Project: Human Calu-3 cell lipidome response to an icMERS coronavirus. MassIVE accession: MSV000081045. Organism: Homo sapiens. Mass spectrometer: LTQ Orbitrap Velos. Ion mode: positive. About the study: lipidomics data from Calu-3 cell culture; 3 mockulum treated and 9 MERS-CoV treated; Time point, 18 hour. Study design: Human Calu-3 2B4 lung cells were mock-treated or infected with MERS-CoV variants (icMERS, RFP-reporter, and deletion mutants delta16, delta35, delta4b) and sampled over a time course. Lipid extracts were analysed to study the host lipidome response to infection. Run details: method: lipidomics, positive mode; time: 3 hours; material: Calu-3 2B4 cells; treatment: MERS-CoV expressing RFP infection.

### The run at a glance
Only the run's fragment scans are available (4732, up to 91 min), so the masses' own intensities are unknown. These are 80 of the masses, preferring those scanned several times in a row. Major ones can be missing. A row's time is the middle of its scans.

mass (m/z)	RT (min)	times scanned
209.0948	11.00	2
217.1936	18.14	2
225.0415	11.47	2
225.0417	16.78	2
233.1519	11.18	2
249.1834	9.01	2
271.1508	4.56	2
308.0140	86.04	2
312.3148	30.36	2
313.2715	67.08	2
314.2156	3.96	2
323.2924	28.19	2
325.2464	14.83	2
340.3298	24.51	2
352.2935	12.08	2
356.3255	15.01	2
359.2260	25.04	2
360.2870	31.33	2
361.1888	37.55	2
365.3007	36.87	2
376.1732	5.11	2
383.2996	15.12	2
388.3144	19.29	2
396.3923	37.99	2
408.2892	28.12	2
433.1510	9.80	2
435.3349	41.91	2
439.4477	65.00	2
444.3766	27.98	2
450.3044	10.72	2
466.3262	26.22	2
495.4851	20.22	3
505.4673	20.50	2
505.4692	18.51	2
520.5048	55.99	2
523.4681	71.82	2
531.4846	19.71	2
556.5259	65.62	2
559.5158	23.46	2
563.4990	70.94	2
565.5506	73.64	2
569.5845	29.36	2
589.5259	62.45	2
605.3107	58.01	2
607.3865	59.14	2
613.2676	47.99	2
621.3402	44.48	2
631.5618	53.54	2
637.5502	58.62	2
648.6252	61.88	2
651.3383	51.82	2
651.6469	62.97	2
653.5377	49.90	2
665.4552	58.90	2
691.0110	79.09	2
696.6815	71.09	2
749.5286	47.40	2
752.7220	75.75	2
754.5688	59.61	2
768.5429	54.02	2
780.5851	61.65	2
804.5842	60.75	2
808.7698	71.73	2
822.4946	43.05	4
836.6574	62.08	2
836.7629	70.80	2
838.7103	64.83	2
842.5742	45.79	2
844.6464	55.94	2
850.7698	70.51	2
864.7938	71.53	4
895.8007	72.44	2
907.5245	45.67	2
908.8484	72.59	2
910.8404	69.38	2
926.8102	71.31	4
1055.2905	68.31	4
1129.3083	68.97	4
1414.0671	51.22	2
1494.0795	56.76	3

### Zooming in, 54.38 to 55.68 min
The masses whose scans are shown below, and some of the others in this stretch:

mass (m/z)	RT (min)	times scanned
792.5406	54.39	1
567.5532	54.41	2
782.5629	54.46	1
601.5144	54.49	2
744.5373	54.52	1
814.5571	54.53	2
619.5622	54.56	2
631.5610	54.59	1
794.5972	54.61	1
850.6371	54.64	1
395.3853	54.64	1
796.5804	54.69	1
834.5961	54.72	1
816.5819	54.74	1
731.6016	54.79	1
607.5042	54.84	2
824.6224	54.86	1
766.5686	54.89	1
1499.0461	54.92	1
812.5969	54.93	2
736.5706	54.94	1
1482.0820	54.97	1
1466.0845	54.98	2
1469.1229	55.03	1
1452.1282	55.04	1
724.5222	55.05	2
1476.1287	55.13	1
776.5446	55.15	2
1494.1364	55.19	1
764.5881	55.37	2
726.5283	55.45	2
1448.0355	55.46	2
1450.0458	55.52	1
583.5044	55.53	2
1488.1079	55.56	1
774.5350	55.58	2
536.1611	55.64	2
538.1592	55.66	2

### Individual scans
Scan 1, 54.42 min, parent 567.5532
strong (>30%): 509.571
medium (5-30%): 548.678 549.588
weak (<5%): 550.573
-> Likely inorganic or metal-containing ion. Confidence 0.65.

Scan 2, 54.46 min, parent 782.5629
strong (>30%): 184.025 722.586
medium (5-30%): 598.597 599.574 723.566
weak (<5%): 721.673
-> Best ion formula, uncertain: C44H81NO8P+. This scan alone may not settle the call.

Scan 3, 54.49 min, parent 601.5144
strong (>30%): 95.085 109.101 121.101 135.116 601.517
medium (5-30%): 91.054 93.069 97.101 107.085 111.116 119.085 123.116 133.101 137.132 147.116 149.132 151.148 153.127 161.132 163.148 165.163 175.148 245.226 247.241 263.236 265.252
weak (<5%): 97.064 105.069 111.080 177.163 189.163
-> C39H69O4+; most likely C39H70O5 as [M+H-H2O]+. No structure assigned. Confidence 0.84.
Fragment ions: 91.054 = C7H7+; 93.069 = C7H9+; 95.085 = C7H11+; 97.064 = C6H9O+; 97.101 = C7H13+; 105.069 = C8H9+; 107.085 = C8H11+; 109.101 = C8H13+; 111.080 = C7H11O+; 111.116 = C8H15+; 119.085 = C9H11+; 121.101 = C9H13+; 123.116 = C9H15+; 133.101 = C10H13+; 135.116 = C10H15+; 137.132 = C10H17+; 147.116 = C11H15+; 149.132 = C11H17+; 151.148 = C11H19+; 153.127 = C10H17O+; 161.132 = C12H17+; 163.148 = C12H19+; 165.163 = C12H21+; 175.148 = C13H19+; 177.163 = C13H21+; 189.163 = C14H21+; 245.226 = C18H29+; 247.241 = C18H31+; 263.236 = C18H31O+; 265.252 = C18H33O+; 601.517 = C39H69O4+ (precursor)

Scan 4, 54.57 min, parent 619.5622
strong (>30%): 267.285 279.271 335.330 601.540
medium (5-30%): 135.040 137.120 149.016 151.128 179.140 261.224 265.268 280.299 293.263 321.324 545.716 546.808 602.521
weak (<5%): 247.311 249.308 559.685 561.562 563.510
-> Ion formula C40H75O4+; adduct and structure open. This scan alone may not settle the call.

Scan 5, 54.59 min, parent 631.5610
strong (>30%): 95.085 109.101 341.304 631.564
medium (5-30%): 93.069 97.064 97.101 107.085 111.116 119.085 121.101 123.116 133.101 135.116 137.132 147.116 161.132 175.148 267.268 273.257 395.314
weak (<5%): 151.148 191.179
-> C41H75O4+; most likely C41H76O5 as [M+H-H2O]+. No structure assigned. Confidence 0.91. Likely class: Glycerolipids.
Fragment ions: 93.069 = C7H9+; 95.085 = C7H11+; 97.064 = C6H9O+; 97.101 = C7H13+; 107.085 = C8H11+; 109.101 = C8H13+; 111.116 = C8H15+; 119.085 = C9H11+; 121.101 = C9H13+; 123.116 = C9H15+; 133.101 = C10H13+; 135.116 = C10H15+; 137.132 = C10H17+; 147.116 = C11H15+; 151.148 = C11H19+; 161.132 = C12H17+; 175.148 = C13H19+; 191.179 = C14H23+; 267.268 = C18H35O+; 273.257 = C20H33+; 341.304 = C21H41O3+; 395.314 = C24H43O4+; 631.564 = C41H75O4+ (precursor)

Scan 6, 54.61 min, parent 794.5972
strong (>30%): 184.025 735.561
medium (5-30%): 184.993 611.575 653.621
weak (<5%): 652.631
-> Best ion formula, uncertain: C46H85NO7P+. This scan alone may not settle the call.

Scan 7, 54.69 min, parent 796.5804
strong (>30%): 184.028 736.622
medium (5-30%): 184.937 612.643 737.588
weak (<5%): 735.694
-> Best ion formula, uncertain: C45H83NO8P+. This scan alone may not settle the call. Confidence 0.83.
Fragment ions: 184.028 = C8H9O3P+•; 612.643 = C43H82N+

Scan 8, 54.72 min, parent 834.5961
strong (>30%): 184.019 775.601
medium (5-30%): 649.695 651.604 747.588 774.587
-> Best ion formula, uncertain: C48H85NO8P+. This scan alone may not settle the call. Much of the strong signal is not assigned to this ion.

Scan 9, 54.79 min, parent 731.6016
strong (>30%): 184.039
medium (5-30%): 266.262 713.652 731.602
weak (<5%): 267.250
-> Best ion formula, uncertain: C41H84N2O6P+. This scan alone may not settle the call.

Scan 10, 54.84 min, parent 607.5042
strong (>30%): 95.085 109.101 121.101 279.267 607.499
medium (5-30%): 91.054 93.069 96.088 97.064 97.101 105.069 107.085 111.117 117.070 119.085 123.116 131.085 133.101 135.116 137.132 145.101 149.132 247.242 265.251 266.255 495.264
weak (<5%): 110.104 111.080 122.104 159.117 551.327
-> Best ion formula, uncertain: C41H67O3+.
Fragment ions: 91.054 = C7H7+; 93.069 = C7H9+; 95.085 = C7H11+; 97.064 = C6H9O+; 97.101 = C7H13+; 105.069 = C8H9+; 107.085 = C8H11+; 109.101 = C8H13+; 111.080 = C7H11O+; 111.117 = C8H15+; 117.070 = C9H9+; 119.085 = C9H11+; 121.101 = C9H13+; 123.116 = C9H15+; 131.085 = C10H11+; 133.101 = C10H13+; 135.116 = C10H15+; 137.132 = C10H17+; 145.101 = C11H13+; 149.132 = C11H17+; 159.117 = C12H15+; 247.242 = C18H31+; 265.251 = C18H33O+; 279.267 = C19H35O+

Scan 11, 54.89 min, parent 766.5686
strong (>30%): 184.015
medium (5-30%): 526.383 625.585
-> Best ion formula, uncertain: C44H81NO7P+. Confidence 0.81. Likely class: Glycerophospholipids.
Fragment ions: 184.015 = C7H7NO3P+; 526.383 = C26H57NO7P+

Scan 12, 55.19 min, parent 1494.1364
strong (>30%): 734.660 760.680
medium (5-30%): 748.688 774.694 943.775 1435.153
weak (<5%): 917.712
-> Best ion formula, uncertain: C80H164N2NaO16P2+. This ion alone may not settle the call. Much of the strong signal is not assigned to this ion.

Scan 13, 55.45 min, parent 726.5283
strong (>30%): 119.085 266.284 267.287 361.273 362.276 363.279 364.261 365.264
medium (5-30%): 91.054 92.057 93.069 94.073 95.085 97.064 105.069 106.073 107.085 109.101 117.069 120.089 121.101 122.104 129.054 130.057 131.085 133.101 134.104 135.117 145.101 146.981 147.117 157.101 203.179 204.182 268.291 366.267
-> Best ion formula, uncertain: C41H75NO7P+. What was isolated is the M+2 isotope of that ion. Confidence 0.56.

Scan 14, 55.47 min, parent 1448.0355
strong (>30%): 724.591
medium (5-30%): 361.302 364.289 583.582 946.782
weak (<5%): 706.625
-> Best ion formula, uncertain: C82H149N2O14P2+. This ion alone may not settle the call. Much of the strong signal is not assigned to this ion.

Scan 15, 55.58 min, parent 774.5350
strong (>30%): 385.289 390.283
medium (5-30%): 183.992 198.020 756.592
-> Best ion formula, uncertain: C45H77NO7P+. This scan alone may not settle the call.

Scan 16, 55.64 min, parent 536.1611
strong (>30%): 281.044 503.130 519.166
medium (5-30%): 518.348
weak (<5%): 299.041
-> Likely siloxane background ion. This scan alone may not settle the call. Confidence 0.93.

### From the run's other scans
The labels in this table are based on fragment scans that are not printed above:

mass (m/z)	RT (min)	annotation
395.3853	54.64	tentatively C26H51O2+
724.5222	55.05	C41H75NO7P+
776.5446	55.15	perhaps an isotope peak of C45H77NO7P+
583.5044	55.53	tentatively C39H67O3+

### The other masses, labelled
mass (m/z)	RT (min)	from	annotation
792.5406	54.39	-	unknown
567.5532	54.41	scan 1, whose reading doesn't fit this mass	unknown
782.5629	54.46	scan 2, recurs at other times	tentatively C44H81NO8P+ (perhaps background, or a peak's tail)
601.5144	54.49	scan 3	probably C39H70O5 [M+H-H2O]+
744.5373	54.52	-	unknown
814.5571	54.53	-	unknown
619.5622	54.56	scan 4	probably C40H75O4+
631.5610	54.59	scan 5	probably C41H76O5 [M+H-H2O]+
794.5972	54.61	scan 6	tentatively C46H85NO7P+
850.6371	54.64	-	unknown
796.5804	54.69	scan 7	tentatively C45H83NO8P+
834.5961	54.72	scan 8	tentatively C48H85NO8P+ (the spectrum may be mixed)
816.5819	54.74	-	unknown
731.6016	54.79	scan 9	tentatively C41H84N2O6P+
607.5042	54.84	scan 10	tentatively C41H67O3+
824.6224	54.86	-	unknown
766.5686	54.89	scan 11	tentatively C44H81NO7P+
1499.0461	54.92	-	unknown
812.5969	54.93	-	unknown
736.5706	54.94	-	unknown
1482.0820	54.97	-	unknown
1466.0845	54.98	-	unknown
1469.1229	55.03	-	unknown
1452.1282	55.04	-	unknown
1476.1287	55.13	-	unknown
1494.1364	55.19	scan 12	tentatively C80H164N2NaO16P2+ (the spectrum may be mixed)
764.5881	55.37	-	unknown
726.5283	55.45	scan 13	perhaps an isotope peak of C41H75NO7P+
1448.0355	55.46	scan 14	tentatively C82H149N2O14P2+ (the spectrum may be mixed)
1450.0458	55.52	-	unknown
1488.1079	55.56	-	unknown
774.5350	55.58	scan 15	tentatively C45H77NO7P+
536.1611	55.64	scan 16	probably a siloxane background ion
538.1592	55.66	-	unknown